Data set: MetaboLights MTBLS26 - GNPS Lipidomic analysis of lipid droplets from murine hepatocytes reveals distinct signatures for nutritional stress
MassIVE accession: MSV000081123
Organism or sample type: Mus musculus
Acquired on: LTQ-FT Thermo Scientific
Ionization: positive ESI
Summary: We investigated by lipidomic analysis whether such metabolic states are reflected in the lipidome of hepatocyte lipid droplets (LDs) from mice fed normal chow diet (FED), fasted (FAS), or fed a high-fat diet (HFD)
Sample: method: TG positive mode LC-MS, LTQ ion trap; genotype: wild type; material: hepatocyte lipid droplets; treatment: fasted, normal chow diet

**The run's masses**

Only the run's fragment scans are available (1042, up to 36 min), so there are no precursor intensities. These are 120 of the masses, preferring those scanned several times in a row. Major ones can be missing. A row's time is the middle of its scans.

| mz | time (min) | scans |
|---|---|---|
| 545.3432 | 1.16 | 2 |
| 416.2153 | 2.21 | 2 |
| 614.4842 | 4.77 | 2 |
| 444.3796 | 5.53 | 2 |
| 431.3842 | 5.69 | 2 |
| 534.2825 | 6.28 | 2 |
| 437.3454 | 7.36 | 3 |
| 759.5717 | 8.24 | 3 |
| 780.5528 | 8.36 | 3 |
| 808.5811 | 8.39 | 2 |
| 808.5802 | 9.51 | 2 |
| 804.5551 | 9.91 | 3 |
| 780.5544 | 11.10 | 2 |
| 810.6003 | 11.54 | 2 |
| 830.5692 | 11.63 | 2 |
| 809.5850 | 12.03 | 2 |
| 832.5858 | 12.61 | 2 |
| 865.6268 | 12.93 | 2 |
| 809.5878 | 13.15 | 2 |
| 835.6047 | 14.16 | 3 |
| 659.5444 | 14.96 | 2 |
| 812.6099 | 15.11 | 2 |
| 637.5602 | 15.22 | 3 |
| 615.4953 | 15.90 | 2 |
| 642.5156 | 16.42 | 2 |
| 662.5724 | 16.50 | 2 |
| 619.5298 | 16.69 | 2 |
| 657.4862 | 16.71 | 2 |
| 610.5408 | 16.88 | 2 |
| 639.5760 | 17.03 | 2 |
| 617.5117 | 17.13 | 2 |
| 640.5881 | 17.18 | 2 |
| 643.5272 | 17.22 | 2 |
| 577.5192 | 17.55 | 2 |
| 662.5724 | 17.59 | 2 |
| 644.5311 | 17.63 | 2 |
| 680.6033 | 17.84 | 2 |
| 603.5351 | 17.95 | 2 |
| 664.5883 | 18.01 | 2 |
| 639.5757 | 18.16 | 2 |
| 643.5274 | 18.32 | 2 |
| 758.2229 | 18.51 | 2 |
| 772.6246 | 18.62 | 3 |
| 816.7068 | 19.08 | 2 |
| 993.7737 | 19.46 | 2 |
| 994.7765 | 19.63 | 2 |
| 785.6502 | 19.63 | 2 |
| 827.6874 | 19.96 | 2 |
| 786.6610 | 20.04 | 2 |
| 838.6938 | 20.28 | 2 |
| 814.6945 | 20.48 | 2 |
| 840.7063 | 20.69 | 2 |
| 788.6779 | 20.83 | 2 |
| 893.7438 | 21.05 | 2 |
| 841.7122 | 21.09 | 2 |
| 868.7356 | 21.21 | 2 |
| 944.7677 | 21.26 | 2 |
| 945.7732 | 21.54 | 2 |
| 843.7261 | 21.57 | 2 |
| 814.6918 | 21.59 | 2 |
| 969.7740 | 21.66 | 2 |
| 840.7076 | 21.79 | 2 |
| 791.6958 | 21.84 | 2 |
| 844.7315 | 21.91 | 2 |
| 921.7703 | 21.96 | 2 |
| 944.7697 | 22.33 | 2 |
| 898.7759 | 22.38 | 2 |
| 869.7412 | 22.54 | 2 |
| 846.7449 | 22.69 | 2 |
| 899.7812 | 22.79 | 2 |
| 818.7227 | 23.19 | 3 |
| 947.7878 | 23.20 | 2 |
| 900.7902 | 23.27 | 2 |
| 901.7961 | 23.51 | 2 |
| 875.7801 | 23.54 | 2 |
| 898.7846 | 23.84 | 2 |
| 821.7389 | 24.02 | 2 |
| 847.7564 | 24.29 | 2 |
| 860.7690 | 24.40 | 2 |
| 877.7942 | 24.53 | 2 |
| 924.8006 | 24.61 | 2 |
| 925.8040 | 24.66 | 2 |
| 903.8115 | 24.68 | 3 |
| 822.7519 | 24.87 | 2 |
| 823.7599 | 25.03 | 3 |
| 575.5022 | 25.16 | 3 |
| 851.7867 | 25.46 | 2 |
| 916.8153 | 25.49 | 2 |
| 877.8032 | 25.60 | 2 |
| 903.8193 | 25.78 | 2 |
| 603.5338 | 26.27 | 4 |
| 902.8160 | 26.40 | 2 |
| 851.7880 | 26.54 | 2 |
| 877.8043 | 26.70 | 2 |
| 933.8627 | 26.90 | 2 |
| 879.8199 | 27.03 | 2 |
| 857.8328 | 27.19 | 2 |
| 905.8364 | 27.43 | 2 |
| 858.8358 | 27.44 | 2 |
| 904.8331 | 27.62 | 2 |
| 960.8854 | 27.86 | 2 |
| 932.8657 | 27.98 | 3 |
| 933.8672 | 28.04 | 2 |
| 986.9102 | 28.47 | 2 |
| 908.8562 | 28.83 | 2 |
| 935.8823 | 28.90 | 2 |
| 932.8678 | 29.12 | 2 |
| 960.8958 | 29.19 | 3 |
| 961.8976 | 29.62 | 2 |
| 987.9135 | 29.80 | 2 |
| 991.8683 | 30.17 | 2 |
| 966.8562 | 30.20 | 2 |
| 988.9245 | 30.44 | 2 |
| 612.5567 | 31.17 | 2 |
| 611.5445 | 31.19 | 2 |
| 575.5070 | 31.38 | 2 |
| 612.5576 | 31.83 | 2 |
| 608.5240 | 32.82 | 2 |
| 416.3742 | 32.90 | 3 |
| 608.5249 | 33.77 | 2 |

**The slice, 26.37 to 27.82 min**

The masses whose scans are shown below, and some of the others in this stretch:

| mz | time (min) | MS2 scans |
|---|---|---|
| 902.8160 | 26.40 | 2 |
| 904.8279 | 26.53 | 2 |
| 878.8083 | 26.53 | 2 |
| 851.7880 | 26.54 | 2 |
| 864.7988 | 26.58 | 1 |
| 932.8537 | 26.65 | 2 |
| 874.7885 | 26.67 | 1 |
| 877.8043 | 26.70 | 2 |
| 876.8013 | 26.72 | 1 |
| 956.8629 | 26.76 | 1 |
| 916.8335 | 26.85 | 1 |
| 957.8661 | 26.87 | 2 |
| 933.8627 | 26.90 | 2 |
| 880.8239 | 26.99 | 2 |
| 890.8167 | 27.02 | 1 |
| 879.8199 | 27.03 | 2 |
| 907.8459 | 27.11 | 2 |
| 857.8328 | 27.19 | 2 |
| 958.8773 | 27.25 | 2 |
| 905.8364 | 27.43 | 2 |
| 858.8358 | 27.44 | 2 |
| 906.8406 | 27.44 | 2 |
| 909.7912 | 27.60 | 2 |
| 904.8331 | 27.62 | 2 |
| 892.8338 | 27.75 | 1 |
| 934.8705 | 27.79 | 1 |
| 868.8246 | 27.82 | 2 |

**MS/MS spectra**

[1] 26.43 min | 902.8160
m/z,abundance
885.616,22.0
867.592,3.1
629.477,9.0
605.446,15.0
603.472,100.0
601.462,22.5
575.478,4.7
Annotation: Ion formula probably C57H108NO6+. A better scan would help confirm this. Some main peaks are unassigned, so the spectrum may be mixed.

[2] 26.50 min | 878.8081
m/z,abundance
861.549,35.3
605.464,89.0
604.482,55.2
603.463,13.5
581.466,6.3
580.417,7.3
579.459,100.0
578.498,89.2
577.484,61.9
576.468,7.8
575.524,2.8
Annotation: Ion formula probably C55H108NO6+. A better scan would help confirm this. Some main peaks are unassigned, so the spectrum may be mixed.

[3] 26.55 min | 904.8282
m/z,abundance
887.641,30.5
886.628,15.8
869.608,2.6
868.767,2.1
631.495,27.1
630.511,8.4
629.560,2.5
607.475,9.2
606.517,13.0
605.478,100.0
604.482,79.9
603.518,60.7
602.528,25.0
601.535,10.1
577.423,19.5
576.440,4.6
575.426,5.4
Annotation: Ion formula probably C57H110NO6+. A better scan would help confirm this. Some main peaks are unassigned, so the spectrum may be mixed.

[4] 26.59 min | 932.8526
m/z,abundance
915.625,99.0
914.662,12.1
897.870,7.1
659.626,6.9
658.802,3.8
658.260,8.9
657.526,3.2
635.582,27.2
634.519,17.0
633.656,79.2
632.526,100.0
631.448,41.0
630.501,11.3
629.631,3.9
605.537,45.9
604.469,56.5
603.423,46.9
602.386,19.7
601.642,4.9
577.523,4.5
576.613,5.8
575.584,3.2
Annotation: Ion formula probably C59H112NO6+. What was isolated is the M+2 isotope of that ion. Confidence 0.57.

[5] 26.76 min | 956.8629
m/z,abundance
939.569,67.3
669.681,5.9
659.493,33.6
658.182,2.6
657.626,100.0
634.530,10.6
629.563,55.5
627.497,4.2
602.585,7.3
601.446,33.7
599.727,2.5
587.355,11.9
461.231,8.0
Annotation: Ion formula probably C61H114NO6+. Some main peaks are unassigned, so the spectrum may be mixed.

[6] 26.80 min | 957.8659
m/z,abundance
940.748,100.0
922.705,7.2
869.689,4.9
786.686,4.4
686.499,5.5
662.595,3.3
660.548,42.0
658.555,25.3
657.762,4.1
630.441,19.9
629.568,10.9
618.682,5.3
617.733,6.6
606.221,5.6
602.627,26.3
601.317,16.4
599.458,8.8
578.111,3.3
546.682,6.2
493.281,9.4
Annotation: Ion formula probably C60H113N2O6+. Another ion of the same compound would help confirm this. Some main peaks are unassigned, so the spectrum may be mixed.

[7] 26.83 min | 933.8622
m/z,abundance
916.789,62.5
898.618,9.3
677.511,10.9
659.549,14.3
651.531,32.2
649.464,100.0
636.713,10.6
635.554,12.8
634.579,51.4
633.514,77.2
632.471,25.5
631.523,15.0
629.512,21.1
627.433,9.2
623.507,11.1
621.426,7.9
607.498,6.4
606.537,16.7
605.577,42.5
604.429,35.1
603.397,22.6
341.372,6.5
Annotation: Ion formula probably C58H113N2O6+. Another ion of the same compound would help confirm this. Some main peaks are unassigned, so the spectrum may be mixed.

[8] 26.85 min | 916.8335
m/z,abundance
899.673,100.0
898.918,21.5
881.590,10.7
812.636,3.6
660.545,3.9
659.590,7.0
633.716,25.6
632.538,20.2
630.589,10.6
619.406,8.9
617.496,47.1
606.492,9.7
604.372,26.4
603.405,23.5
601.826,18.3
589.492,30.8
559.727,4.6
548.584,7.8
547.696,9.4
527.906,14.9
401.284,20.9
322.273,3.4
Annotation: Ion formula probably C58H110NO6+. Some main peaks are unassigned, so the spectrum may be mixed.

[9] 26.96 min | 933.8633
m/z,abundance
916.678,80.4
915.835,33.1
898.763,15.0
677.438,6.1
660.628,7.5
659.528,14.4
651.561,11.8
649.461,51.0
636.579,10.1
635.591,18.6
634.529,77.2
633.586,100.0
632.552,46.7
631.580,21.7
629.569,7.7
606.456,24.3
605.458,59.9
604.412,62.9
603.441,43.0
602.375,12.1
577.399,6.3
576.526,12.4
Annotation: Ion formula probably C58H113N2O6+. Another ion of the same compound would help confirm this. Some main peaks are unassigned, so the spectrum may be mixed.

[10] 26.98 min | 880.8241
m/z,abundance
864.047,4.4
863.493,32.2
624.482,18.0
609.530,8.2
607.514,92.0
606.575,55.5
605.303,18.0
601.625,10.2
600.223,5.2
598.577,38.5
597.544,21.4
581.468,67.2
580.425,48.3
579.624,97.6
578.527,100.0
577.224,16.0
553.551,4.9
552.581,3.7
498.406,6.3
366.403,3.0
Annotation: Ion formula probably C55H108NO6+. What was isolated is the M+2 isotope of that ion.

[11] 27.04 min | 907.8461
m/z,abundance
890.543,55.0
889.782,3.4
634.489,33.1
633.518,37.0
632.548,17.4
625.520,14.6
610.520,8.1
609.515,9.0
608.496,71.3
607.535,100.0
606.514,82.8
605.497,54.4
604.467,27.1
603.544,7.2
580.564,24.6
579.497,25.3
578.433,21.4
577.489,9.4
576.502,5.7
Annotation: Ion formula probably C57H112NO6+. What was isolated is the M+1 isotope of that ion.

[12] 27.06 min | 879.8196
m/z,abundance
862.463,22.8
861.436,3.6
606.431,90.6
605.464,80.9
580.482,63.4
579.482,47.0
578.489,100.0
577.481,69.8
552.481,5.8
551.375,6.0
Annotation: Ion formula probably C55H108NO6+. What was isolated is the M+1 isotope of that ion.

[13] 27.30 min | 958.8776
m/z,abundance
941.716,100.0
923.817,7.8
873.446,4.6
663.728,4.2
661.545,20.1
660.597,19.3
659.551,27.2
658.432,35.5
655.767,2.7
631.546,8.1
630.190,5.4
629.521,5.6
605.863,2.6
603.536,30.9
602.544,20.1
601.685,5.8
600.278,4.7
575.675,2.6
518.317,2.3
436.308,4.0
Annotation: The ion is C61H116NO6+. Some main peaks are unassigned, so the spectrum may be mixed.

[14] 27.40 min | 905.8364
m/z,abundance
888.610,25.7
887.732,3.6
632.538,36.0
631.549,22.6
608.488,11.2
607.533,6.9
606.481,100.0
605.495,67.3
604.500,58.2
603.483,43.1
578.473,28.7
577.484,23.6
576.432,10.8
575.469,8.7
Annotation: Ion formula probably C57H110NO6+. What was isolated is the M+1 isotope of that ion. Confidence 0.63.

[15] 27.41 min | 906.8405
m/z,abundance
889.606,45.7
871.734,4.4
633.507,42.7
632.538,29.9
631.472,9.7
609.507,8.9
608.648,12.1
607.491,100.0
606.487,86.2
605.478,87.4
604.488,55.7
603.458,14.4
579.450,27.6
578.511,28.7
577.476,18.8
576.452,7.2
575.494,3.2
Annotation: Ion formula probably C57H110NO6+. What was isolated is the M+2 isotope of that ion.

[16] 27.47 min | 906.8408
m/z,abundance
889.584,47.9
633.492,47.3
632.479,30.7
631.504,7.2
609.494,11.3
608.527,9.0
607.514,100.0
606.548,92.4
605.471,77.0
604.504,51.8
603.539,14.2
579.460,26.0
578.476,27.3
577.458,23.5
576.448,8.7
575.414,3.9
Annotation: Ion formula probably C57H112NO6+. A better scan would help confirm this. Some main peaks are unassigned, so the spectrum may be mixed.

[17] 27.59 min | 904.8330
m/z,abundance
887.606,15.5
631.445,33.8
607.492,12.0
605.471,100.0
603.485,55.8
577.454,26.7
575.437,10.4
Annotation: Ion formula probably C57H110NO6+. A better scan would help confirm this. Some main peaks are unassigned, so the spectrum may be mixed.

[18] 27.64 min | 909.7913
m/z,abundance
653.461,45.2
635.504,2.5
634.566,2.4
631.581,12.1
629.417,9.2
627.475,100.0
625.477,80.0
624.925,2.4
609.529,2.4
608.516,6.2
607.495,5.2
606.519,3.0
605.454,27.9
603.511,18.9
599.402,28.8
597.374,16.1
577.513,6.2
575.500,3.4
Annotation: Ion formula probably C57H106NaO6+. Another ion of the same compound would help confirm this. Some main peaks are unassigned, so the spectrum may be mixed.

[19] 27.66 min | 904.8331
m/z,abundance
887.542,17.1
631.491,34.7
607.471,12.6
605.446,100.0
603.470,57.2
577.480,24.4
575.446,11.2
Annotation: Ion formula probably C57H110NO6+. Some main peaks are unassigned, so the spectrum may be mixed.

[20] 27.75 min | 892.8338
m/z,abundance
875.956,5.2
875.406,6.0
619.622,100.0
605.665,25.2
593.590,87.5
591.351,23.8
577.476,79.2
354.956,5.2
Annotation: Ion formula probably C56H110NO6+. A better scan would help confirm this. Confidence 0.89.
Annotated peaks:
  m/z 605.665 C42H85O+
  m/z 593.590 C39H77O3+

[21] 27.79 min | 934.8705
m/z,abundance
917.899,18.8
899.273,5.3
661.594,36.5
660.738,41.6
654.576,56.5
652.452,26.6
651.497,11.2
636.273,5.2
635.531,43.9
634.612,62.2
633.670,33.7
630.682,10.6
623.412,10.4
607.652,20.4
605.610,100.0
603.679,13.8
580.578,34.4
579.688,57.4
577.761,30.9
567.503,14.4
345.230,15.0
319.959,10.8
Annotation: Ion formula probably C59H116NO6+. A better scan would help confirm this.

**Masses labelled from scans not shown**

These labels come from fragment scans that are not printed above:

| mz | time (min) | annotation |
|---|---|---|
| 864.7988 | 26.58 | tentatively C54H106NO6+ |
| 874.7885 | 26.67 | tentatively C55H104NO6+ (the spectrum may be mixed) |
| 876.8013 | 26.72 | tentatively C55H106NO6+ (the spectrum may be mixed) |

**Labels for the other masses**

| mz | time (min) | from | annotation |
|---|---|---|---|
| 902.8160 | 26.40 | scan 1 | tentatively C57H108NO6+ (the spectrum may be mixed) |
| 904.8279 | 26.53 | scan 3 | tentatively C57H110NO6+ (the spectrum may be mixed) |
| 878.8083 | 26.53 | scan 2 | tentatively C55H108NO6+ (the spectrum may be mixed) |
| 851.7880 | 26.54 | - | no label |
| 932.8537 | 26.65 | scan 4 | perhaps an isotope peak of C59H112NO6+ |
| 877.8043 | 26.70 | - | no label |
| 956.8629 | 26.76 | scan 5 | tentatively C61H114NO6+ (the spectrum may be mixed) |
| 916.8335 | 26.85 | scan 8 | tentatively C58H110NO6+ (the spectrum may be mixed) |
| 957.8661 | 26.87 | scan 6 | tentatively C60H113N2O6+ (the spectrum may be mixed) |
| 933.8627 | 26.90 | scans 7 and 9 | tentatively C58H113N2O6+ (the spectrum may be mixed) |
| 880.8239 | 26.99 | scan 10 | perhaps an isotope peak of C55H108NO6+ |
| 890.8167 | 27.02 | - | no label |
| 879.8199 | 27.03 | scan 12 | perhaps an isotope peak of C55H108NO6+ |
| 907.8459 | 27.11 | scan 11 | perhaps an isotope peak of C57H112NO6+ |
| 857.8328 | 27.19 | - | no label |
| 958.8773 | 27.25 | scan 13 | probably C61H116NO6+ (the spectrum may be mixed) |
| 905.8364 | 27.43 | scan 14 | perhaps an isotope peak of C57H110NO6+ |
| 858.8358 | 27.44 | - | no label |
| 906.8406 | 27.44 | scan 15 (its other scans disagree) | perhaps an isotope peak of C57H110NO6+ |
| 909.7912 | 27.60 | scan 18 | tentatively C57H106NaO6+ (the spectrum may be mixed) |
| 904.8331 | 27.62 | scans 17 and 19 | tentatively C57H110NO6+ (the spectrum may be mixed) |
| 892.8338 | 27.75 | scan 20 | tentatively C56H110NO6+ |
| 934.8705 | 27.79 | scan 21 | tentatively C59H116NO6+ |
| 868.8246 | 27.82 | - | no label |